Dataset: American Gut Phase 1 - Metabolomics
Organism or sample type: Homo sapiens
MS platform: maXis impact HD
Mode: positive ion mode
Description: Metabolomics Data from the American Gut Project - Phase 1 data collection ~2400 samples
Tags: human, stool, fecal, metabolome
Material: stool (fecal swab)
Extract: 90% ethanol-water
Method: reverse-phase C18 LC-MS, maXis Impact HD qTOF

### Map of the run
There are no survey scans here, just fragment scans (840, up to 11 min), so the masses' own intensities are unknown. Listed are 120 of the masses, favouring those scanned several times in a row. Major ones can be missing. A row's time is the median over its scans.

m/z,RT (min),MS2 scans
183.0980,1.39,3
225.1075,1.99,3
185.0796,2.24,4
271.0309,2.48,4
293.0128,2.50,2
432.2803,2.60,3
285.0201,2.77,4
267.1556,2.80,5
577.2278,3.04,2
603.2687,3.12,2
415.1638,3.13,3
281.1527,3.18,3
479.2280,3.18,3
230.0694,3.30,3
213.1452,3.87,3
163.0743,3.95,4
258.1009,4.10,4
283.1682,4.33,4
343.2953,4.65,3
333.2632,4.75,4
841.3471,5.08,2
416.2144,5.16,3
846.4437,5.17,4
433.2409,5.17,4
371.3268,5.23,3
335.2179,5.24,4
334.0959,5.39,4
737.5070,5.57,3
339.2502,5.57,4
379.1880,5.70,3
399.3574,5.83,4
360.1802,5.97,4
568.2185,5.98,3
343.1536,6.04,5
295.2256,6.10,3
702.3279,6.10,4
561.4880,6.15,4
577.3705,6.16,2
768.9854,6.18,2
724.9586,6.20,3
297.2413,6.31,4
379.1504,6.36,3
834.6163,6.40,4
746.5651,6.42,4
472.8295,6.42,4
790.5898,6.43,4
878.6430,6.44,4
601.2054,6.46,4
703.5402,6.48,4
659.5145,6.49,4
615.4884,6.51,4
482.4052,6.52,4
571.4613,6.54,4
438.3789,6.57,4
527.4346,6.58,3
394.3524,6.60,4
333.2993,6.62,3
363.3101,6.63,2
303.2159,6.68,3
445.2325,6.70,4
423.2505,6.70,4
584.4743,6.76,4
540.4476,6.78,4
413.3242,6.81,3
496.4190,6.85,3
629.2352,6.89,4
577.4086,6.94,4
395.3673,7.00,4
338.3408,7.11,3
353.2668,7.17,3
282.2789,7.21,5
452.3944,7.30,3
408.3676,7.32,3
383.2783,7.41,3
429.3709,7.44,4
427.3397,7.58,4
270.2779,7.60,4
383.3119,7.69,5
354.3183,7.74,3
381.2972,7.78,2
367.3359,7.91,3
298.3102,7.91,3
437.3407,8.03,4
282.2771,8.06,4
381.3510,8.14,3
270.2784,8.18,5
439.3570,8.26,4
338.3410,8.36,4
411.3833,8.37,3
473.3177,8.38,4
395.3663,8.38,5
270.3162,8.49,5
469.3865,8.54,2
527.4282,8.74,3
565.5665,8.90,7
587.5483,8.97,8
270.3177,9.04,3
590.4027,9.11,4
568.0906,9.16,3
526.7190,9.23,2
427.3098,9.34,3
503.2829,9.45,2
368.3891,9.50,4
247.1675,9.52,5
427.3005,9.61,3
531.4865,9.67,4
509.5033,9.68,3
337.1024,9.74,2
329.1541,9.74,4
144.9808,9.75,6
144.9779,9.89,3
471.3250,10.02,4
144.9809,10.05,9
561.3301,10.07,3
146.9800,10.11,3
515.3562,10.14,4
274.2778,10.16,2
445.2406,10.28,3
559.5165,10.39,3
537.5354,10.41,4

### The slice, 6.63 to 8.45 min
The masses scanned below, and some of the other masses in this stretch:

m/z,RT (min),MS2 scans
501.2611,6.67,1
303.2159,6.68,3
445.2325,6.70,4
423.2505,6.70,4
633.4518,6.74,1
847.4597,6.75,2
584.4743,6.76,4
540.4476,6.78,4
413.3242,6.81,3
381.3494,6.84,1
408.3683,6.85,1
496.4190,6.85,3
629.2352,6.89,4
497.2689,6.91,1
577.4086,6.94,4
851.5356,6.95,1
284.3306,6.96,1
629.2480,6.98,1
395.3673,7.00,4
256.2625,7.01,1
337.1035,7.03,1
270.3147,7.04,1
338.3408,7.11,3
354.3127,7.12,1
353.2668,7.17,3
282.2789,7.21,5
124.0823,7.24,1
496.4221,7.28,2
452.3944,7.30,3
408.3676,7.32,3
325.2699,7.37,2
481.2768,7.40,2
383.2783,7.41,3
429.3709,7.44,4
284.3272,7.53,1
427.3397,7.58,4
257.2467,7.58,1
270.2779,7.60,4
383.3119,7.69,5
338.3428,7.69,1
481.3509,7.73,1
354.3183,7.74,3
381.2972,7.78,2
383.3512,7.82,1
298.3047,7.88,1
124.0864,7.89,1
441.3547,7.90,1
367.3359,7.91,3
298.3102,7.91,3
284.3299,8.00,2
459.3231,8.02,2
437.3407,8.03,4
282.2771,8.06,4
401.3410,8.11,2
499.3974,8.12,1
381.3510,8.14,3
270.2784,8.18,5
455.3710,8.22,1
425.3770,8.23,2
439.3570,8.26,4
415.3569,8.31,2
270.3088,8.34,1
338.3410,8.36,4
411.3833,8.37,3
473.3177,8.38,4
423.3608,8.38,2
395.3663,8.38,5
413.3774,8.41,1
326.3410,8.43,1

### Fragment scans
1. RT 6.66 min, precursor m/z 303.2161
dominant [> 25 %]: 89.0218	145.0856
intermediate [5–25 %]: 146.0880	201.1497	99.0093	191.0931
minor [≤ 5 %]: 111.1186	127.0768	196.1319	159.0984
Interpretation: Tentative composition C16H31O5+. A better scan would help confirm this. Much of the strong signal is not assigned to this ion.

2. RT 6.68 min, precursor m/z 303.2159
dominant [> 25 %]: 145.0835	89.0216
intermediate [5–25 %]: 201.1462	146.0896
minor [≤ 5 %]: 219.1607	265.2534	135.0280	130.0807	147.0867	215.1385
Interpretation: Tentative composition C16H31O5+. A better scan would help confirm this. Much of the strong signal is not assigned to this ion.

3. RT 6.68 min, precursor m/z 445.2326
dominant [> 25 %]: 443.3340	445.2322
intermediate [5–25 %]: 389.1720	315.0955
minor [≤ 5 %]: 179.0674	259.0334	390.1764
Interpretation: The ion is C20H39NaO7P+. Another ion of the same compound would help confirm this. Much of the strong signal is not assigned to this ion.

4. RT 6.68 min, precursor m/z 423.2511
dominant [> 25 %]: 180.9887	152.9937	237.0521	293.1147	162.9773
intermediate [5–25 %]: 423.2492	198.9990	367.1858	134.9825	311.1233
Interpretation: Likely dibutyl 2-dibutoxyphosphorylbutanedioate, CCCCOC(=O)CC(C(=O)OCCCC)P(=O)(OCCCC)OCCCC (C20H39O7P, [M+H]+). Estimated probability 0.76.
Peak assignments:
- 152.9937 = C3H6O5P+
- 180.9887 = C4H6O6P+
- 198.9990 = C4H8O7P+
- 237.0521 = C8H14O6P+ (loss of C12H26O)
- 293.1147 = C12H22O6P+ (loss of C8H18O)
- 311.1233 = C12H24O7P+ (loss of C8H16)
- 367.1858 = C16H32O7P+ (loss of C4H8)
- 423.2492 = C20H40O7P+ precursor
Possible structures for C20H39O7P [M+H]+ (probability):
- dibutyl 2-dibutoxyphosphorylbutanedioate, CCCCOC(=O)CC(C(=O)OCCCC)P(=O)(OCCCC)OCCCC 0.76
- none of these 0.24

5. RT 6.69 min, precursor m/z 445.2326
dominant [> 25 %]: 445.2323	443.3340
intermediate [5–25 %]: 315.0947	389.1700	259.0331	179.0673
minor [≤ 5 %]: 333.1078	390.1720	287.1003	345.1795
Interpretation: Elutes with scan 4, and together they fit one molecule, C20H39O7P, as [M+H]+ there and [M+Na]+ here. That would make the ion C20H39NaO7P+.

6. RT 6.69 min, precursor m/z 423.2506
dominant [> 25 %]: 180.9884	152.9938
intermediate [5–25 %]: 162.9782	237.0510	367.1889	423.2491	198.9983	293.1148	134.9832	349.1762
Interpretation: Likely dibutyl 2-dibutoxyphosphorylbutanedioate, CCCCOC(=O)CC(C(=O)OCCCC)P(=O)(OCCCC)OCCCC (C20H39O7P, [M+H]+). Estimated probability 0.76.
Peak assignments:
- 134.9832 = C3H4O4P+
- 152.9938 = C3H6O5P+
- 162.9782 = C4H4O5P+
- 180.9884 = C4H6O6P+
- 237.0510 = C8H14O6P+ (loss of C12H26O)
- 293.1148 = C12H22O6P+ (loss of C8H18O)
- 349.1762 = C16H30O6P+ (loss of C4H10O)
- 367.1889 = C16H32O7P+ (loss of C4H8)
- 423.2491 = C20H40O7P+ precursor
Possible structures for C20H39O7P [M+H]+ (probability):
- dibutyl 2-dibutoxyphosphorylbutanedioate, CCCCOC(=O)CC(C(=O)OCCCC)P(=O)(OCCCC)OCCCC 0.76
- none of these 0.24

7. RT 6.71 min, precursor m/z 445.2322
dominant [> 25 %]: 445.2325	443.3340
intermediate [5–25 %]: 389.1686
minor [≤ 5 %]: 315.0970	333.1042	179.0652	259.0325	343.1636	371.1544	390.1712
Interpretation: Comes out with scan 4, and together they fit one molecule, C20H39O7P, as [M+H]+ there and [M+Na]+ here. The ion is then C20H39NaO7P+.

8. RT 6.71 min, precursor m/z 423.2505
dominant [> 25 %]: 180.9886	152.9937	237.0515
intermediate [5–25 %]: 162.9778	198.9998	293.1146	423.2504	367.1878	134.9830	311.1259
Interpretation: Likely dibutyl 2-dibutoxyphosphorylbutanedioate, CCCCOC(=O)CC(C(=O)OCCCC)P(=O)(OCCCC)OCCCC (C20H39O7P, [M+H]+). Estimated probability 0.76.
Peak assignments:
- 134.9830 = C3H4O4P+
- 152.9937 = C3H6O5P+
- 162.9778 = C4H4O5P+
- 180.9886 = C4H6O6P+
- 198.9998 = C4H8O7P+
- 237.0515 = C8H14O6P+ (loss of C12H26O)
- 293.1146 = C12H22O6P+ (loss of C8H18O)
- 311.1259 = C12H24O7P+ (loss of C8H16)
- 367.1878 = C16H32O7P+ (loss of C4H8)
- 423.2504 = C20H40O7P+ precursor
Possible structures for C20H39O7P [M+H]+ (probability):
- dibutyl 2-dibutoxyphosphorylbutanedioate, CCCCOC(=O)CC(C(=O)OCCCC)P(=O)(OCCCC)OCCCC 0.76
- none of these 0.24

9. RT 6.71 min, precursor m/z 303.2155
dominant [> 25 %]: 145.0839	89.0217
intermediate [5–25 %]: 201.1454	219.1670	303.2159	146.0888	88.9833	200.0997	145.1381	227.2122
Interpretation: Tentative composition C16H31O5+. A better scan would help confirm this. Much of the strong signal is not assigned to this ion.

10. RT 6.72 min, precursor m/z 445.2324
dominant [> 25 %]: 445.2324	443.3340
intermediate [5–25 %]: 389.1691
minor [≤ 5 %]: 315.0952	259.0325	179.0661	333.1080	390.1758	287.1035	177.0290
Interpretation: Comes out with scan 4, and together they fit one molecule, C20H39O7P, as [M+H]+ there and [M+Na]+ here. So this ion is probably C20H39NaO7P+.

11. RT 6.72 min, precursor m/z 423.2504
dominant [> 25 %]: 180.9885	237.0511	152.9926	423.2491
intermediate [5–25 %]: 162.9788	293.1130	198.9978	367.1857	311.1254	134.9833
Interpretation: Likely dibutyl 2-dibutoxyphosphorylbutanedioate, CCCCOC(=O)CC(C(=O)OCCCC)P(=O)(OCCCC)OCCCC (C20H39O7P, [M+H]+). Estimated probability 0.76.
Peak assignments:
- 134.9833 = C3H4O4P+
- 162.9788 = C4H4O5P+
- 180.9885 = C4H6O6P+
- 237.0511 = C8H14O6P+ (loss of C12H26O)
- 293.1130 = C12H22O6P+ (loss of C8H18O)
- 311.1254 = C12H24O7P+ (loss of C8H16)
- 367.1857 = C16H32O7P+ (loss of C4H8)
- 423.2491 = C20H40O7P+ precursor
Possible structures for C20H39O7P [M+H]+ (probability):
- dibutyl 2-dibutoxyphosphorylbutanedioate, CCCCOC(=O)CC(C(=O)OCCCC)P(=O)(OCCCC)OCCCC 0.76
- none of these 0.24

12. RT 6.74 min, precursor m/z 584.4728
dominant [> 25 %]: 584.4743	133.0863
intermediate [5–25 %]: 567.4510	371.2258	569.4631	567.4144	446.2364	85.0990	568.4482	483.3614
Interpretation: Tentative composition C30H66NO9+.

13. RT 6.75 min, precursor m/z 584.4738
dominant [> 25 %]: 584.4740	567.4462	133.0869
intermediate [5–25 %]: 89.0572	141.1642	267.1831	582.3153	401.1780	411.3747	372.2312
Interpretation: Tentative composition C30H66NO9+.

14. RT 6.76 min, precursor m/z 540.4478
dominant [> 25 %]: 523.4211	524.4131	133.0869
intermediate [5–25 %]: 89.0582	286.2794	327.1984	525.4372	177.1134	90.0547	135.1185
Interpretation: Precursor loses NH3 to 523.4211. Fragments with one fitting formula: 90.0547 C3H8NO2+.

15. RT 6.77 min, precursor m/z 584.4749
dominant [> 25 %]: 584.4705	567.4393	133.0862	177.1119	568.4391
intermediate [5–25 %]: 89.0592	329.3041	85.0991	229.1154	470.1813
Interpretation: Tentative composition C30H66NO9+.

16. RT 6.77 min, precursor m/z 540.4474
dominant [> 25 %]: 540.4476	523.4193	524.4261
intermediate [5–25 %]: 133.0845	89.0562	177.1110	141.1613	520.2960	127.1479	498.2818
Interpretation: Tentative composition C28H62NO8+.

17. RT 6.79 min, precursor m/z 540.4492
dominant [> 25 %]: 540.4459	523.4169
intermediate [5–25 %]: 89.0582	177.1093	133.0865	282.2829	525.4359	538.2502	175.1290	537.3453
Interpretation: Tentative composition C28H62NO8+. A better scan would help confirm this.

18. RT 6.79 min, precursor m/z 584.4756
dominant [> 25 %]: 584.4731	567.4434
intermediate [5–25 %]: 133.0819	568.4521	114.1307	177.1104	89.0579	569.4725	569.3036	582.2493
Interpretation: Tentative composition C30H66NO9+. A better scan would help confirm this.

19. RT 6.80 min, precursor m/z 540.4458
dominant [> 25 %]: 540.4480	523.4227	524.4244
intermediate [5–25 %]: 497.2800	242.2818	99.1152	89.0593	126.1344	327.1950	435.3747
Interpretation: Tentative composition C28H62NO8+. A better scan would help confirm this.

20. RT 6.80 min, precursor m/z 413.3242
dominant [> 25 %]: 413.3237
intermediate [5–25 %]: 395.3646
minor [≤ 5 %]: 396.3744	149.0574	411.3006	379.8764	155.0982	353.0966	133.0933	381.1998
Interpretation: Unassigned.

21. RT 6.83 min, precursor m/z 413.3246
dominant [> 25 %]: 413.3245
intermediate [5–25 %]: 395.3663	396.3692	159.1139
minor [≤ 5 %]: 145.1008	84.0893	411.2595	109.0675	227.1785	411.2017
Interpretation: Fragments with one fitting formula: 145.1008 C11H13+.

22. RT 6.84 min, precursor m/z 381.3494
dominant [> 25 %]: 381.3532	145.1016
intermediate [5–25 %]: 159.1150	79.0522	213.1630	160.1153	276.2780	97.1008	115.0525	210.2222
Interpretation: Fragments with one fitting formula: 145.1016 C11H13+, 97.1008 C7H13+.

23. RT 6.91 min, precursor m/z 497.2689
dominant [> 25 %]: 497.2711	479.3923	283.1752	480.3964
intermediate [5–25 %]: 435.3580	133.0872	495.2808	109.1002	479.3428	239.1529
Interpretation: Fragments with one fitting formula: 109.1002 C8H13+.

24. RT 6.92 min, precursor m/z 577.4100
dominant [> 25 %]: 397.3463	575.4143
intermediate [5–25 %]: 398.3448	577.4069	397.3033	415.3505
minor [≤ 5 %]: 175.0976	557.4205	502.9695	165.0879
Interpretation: Tentative composition C34H57O7+. A better scan would help confirm this. Estimated probability 0.81.
Peak assignments:
- 397.3463 = C28H45O+ (loss of C6H12O6)
- 577.4069 = C34H57O7+ precursor

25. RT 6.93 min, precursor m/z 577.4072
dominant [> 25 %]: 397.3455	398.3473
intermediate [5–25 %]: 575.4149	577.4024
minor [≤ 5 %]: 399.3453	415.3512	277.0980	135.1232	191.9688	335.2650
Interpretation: Tentative composition C34H57O7+. A better scan would help confirm this. Estimated probability 0.79.
Peak assignments:
- 397.3455 = C28H45O+ (loss of C6H12O6)
- 399.3453 = C24H47O4+ (loss of C10H10O3)
- 577.4024 = C34H57O7+ precursor

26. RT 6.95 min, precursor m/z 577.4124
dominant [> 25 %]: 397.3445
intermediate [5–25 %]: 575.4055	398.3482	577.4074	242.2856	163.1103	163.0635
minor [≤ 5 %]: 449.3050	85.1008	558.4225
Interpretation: Tentative composition C34H57O7+. A better scan would help confirm this. Estimated probability 0.78.
Peak assignments:
- 85.1008 = C6H13+
- 397.3445 = C28H45O+ (loss of C6H12O6)
- 577.4074 = C34H57O7+ precursor

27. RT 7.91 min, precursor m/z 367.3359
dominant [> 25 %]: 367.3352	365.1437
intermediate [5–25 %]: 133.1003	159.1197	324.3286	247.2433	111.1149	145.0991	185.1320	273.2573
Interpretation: The ion is C27H43+. A better scan would help confirm this.

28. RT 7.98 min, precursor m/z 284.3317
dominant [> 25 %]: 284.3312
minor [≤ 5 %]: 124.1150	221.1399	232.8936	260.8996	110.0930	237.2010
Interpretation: Tentative composition C19H42N+.

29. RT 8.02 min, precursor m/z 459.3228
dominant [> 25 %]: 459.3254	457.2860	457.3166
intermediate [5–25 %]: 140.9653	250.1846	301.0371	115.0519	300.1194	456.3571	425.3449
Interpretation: Tentative composition C30H44NaO2+. Another ion of the same compound would help confirm this.

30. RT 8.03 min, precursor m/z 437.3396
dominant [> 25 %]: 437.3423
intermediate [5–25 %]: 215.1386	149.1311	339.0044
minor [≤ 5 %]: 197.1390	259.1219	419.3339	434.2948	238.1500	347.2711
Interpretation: Tentative composition C30H45O2+. A better scan would help confirm this.

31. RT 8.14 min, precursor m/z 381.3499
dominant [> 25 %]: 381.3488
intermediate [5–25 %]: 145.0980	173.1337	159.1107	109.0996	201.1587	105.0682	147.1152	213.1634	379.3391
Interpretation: Tentative composition C28H45+. A better scan would help confirm this.

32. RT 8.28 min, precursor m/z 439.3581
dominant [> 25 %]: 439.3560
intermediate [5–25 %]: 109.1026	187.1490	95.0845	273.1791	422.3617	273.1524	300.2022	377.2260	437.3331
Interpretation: Tentative composition C30H47O2+. A better scan would help confirm this.

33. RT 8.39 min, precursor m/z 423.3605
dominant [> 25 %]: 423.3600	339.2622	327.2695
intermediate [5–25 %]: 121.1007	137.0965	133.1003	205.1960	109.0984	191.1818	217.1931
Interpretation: Tentative composition C30H47O+. A better scan would help confirm this.

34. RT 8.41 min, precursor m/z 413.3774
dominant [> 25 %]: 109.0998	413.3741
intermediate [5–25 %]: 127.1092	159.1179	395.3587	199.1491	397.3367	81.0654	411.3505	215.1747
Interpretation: Tentative composition C29H49O+.

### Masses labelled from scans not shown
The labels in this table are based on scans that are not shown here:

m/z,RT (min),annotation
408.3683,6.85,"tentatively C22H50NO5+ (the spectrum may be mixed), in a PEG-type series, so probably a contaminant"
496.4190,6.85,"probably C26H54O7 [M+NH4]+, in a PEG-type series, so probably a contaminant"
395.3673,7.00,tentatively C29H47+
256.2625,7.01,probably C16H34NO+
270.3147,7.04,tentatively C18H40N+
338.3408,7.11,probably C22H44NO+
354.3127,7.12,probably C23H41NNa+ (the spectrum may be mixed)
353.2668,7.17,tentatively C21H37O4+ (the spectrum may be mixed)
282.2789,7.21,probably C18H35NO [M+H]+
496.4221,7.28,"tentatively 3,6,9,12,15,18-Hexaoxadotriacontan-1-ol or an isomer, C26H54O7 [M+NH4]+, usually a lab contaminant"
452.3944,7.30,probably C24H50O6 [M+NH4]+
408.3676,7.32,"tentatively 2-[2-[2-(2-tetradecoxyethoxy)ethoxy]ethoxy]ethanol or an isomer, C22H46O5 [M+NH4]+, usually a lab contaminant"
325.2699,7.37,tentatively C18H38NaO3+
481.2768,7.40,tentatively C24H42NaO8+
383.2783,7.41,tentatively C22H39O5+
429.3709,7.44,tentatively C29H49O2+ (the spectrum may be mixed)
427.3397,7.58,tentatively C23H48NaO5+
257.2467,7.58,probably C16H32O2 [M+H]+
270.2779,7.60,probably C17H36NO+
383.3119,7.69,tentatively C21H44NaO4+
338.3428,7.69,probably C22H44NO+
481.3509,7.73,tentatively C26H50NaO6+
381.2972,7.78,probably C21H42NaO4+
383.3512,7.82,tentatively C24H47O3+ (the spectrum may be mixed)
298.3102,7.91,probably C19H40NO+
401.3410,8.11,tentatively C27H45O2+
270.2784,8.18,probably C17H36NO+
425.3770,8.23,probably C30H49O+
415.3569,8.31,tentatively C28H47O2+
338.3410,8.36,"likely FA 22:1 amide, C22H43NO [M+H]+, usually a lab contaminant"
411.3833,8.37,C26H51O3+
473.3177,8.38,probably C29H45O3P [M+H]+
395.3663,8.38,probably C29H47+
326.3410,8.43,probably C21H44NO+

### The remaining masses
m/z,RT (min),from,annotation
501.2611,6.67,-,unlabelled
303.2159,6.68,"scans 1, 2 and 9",tentatively C16H31O5+ (the spectrum may be mixed)
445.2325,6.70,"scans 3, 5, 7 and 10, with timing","probably [M+Na]+ of the molecule that gives 423.2505 (likely dibutyl 2-dibutoxyphosphorylbutanedioate), usually a lab contaminant"
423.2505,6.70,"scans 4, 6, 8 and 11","likely dibutyl 2-dibutoxyphosphorylbutanedioate, C20H39O7P [M+H]+, usually a lab contaminant"
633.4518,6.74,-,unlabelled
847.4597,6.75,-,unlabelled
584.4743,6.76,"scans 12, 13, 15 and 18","tentatively C30H66NO9+, in a PEG-type series, so probably a contaminant"
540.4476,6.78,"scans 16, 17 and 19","tentatively C28H62NO8+, in a PEG-type series, so probably a contaminant"
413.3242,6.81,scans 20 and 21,unlabelled
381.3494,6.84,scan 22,unlabelled
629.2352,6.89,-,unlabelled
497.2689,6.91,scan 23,unlabelled
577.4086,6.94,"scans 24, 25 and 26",tentatively C34H57O7+
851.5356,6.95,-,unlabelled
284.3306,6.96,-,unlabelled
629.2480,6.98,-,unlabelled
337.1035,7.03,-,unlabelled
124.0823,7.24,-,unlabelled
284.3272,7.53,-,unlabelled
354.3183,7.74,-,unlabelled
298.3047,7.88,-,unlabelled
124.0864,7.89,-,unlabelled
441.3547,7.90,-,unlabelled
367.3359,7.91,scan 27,probably C27H43+
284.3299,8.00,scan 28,tentatively C19H42N+
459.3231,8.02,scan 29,tentatively C30H44NaO2+
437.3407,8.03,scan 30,tentatively C30H45O2+
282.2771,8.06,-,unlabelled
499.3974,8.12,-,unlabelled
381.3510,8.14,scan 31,tentatively C28H45+
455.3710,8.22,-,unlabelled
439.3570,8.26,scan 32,tentatively C30H47O2+
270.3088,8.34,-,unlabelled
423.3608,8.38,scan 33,tentatively C30H47O+
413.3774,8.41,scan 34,tentatively C29H49O+

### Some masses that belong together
- At 6.70 min, 2 masses probably come from one molecule, likely dibutyl 2-dibutoxyphosphorylbutanedioate (C20H39O7P), usually a lab contaminant: 423.2505 [M+H]+ and 445.2325 [M+Na]+.